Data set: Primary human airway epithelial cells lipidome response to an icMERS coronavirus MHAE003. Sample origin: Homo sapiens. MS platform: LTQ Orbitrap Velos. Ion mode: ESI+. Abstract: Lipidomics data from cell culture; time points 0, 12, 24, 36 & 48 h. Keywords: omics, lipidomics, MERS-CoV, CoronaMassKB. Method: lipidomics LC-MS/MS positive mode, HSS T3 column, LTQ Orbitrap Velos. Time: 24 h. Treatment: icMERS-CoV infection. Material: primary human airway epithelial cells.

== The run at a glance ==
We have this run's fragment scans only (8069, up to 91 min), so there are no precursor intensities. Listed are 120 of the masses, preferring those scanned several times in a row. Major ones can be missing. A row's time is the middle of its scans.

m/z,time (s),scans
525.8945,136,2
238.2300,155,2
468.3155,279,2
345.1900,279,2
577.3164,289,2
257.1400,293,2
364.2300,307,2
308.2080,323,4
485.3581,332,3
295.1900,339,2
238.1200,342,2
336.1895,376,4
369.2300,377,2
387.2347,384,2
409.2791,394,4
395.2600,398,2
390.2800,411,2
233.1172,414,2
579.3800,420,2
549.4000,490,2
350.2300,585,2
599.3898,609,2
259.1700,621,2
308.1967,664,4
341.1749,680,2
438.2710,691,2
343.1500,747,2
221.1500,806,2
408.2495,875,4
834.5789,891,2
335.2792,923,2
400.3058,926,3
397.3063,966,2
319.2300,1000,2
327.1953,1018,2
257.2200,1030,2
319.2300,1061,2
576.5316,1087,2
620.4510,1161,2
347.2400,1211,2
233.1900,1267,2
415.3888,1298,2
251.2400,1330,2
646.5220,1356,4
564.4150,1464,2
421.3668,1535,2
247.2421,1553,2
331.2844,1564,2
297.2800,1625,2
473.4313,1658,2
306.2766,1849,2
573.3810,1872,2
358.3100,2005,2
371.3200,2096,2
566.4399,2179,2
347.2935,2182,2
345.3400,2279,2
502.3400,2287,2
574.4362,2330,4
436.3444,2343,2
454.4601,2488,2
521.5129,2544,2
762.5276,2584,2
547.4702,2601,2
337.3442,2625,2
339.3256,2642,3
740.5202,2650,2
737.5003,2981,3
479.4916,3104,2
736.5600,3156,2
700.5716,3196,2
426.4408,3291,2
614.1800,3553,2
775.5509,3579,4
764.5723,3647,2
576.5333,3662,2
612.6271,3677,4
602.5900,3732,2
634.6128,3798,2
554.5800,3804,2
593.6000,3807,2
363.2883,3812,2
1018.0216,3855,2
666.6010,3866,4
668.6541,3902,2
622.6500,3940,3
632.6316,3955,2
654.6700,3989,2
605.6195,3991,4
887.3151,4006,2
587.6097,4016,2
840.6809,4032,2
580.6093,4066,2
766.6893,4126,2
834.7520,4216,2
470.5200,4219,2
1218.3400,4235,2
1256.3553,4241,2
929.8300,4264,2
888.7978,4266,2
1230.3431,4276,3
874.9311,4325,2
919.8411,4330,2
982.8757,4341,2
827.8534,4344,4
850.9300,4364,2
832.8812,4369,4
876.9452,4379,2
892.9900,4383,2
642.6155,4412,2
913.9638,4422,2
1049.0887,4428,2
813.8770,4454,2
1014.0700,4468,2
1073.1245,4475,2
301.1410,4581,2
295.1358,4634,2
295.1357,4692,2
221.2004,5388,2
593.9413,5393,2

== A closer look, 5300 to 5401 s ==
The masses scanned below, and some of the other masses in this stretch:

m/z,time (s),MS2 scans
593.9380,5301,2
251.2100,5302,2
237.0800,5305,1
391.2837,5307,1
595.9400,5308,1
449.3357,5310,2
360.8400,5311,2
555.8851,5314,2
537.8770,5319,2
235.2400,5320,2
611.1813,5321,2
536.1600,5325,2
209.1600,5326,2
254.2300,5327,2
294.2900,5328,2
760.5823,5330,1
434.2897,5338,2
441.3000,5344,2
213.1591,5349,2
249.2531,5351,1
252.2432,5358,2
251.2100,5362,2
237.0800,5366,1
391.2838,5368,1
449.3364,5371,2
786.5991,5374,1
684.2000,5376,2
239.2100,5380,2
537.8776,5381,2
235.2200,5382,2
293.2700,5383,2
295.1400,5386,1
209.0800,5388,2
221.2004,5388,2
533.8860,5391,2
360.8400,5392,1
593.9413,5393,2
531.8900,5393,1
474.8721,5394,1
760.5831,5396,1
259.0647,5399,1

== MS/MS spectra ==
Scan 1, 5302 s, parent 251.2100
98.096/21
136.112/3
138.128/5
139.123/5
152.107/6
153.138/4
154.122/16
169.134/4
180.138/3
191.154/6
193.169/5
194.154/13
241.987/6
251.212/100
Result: Tentative formulas, best first: C15H27N2O+, score 0.89. Top candidate: [M+H]+ of C15H26N2O. If C15H27N2O+: fragment formulas: 194.154 C12H20NO+, 193.169 C12H21N2+, 191.154 C12H19N2+, 180.138 C11H18NO+, 169.134 C9H17N2O+, 154.122 C9H16NO+, 153.138 C9H17N2+, 152.107 C9H14NO+, 139.123 C8H15N2+, 138.128 C9H16N+, 136.112 C9H14N+, 98.096 C6H12N+. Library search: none.

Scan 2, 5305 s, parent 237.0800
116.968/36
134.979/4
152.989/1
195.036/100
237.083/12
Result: Likely inorganic or metal-containing ion. (p = 0.93)

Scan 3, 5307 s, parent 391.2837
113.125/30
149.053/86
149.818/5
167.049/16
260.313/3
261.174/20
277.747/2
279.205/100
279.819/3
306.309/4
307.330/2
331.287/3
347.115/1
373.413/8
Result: Likely siloxane background ion. A better scan would help confirm this. (p = 0.93)

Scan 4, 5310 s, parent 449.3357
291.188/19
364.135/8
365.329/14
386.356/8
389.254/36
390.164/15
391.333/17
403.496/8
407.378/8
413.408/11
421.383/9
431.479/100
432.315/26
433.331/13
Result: Best ion formula, uncertain: C26H45N2O4+.

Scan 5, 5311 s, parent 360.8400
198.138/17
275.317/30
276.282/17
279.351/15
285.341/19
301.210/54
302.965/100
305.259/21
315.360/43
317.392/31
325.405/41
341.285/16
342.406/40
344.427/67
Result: Likely inorganic or metal-containing ion. A better scan would help confirm this. (p = 0.78)

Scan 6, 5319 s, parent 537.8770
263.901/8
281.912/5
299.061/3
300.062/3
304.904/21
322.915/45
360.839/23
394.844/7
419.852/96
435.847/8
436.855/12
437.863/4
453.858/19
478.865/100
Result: Likely inorganic or metal-containing ion. (p = 0.80)

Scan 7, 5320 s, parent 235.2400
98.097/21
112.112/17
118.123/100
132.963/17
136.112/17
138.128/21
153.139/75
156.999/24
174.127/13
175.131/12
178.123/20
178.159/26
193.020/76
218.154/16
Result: The ion at 118.123 would be the monomer if this is a proton-bound dimer. Low-mass fragments fit 118.123 C6H16NO+. No formula scored well. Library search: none.

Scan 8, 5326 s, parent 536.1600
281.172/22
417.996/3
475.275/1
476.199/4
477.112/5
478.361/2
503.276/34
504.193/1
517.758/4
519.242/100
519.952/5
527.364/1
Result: Likely siloxane background ion. A better scan would help confirm this. (p = 0.93)

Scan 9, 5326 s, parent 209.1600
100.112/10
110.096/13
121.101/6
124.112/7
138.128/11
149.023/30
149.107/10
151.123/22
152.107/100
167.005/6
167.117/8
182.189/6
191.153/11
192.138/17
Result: No formula scored well. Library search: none.

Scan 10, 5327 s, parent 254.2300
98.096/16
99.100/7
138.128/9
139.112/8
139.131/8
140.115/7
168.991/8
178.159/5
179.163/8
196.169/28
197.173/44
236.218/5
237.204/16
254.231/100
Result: Precursor loses NH3 to 237.204. No formula scored well. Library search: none.

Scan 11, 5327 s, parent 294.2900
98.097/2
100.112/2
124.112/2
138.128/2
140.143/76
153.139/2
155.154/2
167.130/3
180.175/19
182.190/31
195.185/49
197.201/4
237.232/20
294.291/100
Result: C18H36N3+; most likely C18H35N3 as [M+H]+. No structure assigned. (p = 0.87).
Fragment ions:
  294.291: precursor
  237.232: C15H29N2+
  197.201: C12H25N2+
  195.185: C12H23N2+
  182.190: C12H24N+
  180.175: C12H22N+
  140.143: C9H18N+

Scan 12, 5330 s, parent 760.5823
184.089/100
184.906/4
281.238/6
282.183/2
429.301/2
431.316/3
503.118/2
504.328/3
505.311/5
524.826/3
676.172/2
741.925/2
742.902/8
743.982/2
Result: Best ion formula, uncertain: C42H83NO8P+. (p = 0.80) Likely class: Glycerophospholipids.

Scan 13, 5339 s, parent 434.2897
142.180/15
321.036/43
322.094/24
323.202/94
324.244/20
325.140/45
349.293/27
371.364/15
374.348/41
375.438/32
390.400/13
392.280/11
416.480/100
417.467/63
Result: Best ion formula, uncertain: C25H40NO5+. Some main peaks are unassigned, so the spectrum may be mixed.

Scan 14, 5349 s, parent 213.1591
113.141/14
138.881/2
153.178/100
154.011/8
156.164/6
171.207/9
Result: C11H21N2O2+; most likely C11H20N2O2 as [M+H]+. No structure assigned. Some main peaks are unassigned, so the spectrum may be mixed.

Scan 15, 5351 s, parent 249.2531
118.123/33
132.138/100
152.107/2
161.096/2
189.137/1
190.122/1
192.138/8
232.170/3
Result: Low-mass fragments fit 132.138 C7H18NO+, 118.123 C6H16NO+. No formula scored well. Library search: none.

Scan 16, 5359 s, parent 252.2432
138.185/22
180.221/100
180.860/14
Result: Ion formula C15H30N3+; adduct and structure open. A better scan would help confirm this. Some main peaks are unassigned, so the spectrum may be mixed.

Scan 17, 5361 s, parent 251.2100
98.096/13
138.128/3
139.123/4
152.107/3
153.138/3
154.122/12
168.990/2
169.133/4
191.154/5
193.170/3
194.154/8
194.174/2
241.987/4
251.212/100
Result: Tentative formulas, best first: C15H27N2O+, score 0.71. Top candidate: [M+H]+ of C15H26N2O. If C15H27N2O+: fragment formulas: 194.154 C12H20NO+, 193.170 C12H21N2+, 191.154 C12H19N2+, 169.133 C9H17N2O+, 154.122 C9H16NO+, 153.138 C9H17N2+, 152.107 C9H14NO+, 139.123 C8H15N2+, 138.128 C9H16N+, 98.096 C6H12N+. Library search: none.

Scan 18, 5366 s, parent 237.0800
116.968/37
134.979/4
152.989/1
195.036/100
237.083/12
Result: Likely inorganic or metal-containing ion. (p = 0.93)

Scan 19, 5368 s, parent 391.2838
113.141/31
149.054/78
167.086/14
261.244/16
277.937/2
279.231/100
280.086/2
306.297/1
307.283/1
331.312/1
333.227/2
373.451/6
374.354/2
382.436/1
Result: Best ion formula, uncertain: C24H39O4+.

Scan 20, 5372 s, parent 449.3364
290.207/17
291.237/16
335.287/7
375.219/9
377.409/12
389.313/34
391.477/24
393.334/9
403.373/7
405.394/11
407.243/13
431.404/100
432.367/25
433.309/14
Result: Best ion formula, uncertain: C26H45N2O4+. A better scan would help confirm this. Some main peaks are unassigned, so the spectrum may be mixed.

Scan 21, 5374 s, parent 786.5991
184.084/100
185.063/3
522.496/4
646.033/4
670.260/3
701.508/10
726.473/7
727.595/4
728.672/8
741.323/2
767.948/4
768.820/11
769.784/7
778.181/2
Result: Best ion formula, uncertain: C44H85NO8P+. A better scan would help confirm this. Some main peaks are unassigned, so the spectrum may be mixed.

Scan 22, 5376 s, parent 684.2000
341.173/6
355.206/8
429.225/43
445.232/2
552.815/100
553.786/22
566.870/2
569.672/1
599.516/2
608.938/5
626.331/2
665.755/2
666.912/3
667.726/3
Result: Likely siloxane background ion. A better scan would help confirm this. (p = 0.93)

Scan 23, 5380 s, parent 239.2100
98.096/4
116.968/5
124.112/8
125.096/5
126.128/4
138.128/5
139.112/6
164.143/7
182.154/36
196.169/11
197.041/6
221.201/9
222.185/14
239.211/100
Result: C14H27N2O+; most likely C14H26N2O as [M+H]+. No structure assigned. (p = 0.71).
Fragment ions:
  239.211: precursor
  222.185: C14H24NO+
  221.201: C14H25N2+
  196.169: C12H22NO+
  182.154: C11H20NO+
  164.143: C11H18N+
  139.112: C9H15O+
  138.128: C9H16N+
  126.128: C8H16N+
  125.096: C8H13O+
  124.112: C8H14N+
  98.096: C6H12N+

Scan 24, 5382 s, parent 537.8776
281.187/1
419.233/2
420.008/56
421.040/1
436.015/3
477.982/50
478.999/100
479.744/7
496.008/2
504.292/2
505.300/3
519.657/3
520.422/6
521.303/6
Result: Likely inorganic or metal-containing ion. A better scan would help confirm this. (p = 0.78)

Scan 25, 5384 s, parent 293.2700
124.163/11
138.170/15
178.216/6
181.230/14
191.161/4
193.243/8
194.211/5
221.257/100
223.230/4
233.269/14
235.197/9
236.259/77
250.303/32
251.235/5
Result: Ion formula C17H33N4+; adduct and structure open. A better scan would help confirm this. Some main peaks are unassigned, so the spectrum may be mixed.

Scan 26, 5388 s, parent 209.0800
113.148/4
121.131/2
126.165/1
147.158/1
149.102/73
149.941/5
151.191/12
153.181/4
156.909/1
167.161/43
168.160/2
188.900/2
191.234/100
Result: Best ion formula, uncertain: C11H13O4+. A better scan would help confirm this. Some main peaks are unassigned, so the spectrum may be mixed.

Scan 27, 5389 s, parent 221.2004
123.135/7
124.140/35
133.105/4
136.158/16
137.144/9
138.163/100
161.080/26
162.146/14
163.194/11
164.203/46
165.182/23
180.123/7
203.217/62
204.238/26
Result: Best ion formula, uncertain: C14H25N2+. This ion alone may not settle the call. Some main peaks are unassigned, so the spectrum may be mixed.

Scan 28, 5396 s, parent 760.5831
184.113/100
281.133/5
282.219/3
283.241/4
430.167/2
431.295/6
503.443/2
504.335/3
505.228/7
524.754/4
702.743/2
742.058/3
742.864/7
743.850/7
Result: Probably PC 34:1, C42H82NO8P, as [M+H]+. (p = 0.75).
Fragment ions:
  184.113: C13H14N+

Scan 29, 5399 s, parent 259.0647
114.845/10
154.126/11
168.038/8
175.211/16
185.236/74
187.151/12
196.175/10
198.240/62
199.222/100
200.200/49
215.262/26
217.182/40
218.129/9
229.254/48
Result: No formula scored well. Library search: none.

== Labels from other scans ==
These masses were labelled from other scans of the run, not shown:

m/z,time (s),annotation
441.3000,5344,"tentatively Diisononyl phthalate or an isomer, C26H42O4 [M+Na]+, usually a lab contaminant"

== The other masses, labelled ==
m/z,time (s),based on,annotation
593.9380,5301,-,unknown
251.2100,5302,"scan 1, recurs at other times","unknown (perhaps background, or a peak's tail)"
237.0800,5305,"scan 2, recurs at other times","probably an inorganic or metal-containing ion (perhaps background, or a peak's tail)"
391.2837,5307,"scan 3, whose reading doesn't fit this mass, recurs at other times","unknown (perhaps background, or a peak's tail)"
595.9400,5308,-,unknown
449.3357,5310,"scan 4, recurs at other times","tentatively C26H45N2O4+ (perhaps background, or a peak's tail)"
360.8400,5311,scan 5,probably an inorganic or metal-containing ion
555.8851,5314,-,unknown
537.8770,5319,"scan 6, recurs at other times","probably an inorganic or metal-containing ion (perhaps background, or a peak's tail)"
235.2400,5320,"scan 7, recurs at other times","unknown (perhaps background, or a peak's tail)"
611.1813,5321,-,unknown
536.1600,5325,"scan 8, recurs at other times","probably a siloxane background ion (perhaps background, or a peak's tail)"
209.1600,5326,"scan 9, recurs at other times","unknown (perhaps background, or a peak's tail)"
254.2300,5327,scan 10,unknown
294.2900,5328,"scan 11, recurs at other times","probably C18H35N3 [M+H]+ (perhaps background, or a peak's tail)"
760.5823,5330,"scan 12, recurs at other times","tentatively C42H83NO8P+ (perhaps background, or a peak's tail)"
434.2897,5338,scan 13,tentatively C25H40NO5+ (the spectrum may be mixed)
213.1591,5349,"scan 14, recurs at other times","probably C11H20N2O2 [M+H]+ (the spectrum may be mixed) (perhaps background, or a peak's tail)"
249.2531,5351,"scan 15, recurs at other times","unknown (perhaps background, or a peak's tail)"
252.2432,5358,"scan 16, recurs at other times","probably C15H30N3+ (the spectrum may be mixed) (perhaps background, or a peak's tail)"
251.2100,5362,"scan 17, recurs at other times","unknown (perhaps background, or a peak's tail)"
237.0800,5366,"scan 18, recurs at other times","probably an inorganic or metal-containing ion (perhaps background, or a peak's tail)"
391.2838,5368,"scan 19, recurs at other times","tentatively C24H39O4+ (perhaps background, or a peak's tail)"
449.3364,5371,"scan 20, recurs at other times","tentatively C26H45N2O4+ (the spectrum may be mixed) (perhaps background, or a peak's tail)"
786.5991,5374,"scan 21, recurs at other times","tentatively C44H85NO8P+ (the spectrum may be mixed) (perhaps background, or a peak's tail)"
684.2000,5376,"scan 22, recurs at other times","probably a siloxane background ion (perhaps background, or a peak's tail)"
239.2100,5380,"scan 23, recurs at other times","probably C14H26N2O [M+H]+ (perhaps background, or a peak's tail)"
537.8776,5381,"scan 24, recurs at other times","probably an inorganic or metal-containing ion (perhaps background, or a peak's tail)"
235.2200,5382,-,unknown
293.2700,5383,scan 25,probably C17H33N4+ (the spectrum may be mixed)
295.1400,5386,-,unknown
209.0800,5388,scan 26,tentatively C11H13O4+ (the spectrum may be mixed)
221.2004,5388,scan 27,tentatively C14H25N2+ (the spectrum may be mixed)
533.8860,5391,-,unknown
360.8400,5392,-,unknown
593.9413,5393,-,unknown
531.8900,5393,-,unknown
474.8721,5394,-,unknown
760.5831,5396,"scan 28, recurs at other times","likely PC 34:1, C42H82NO8P [M+H]+ (perhaps background, or a peak's tail)"
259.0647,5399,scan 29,unknown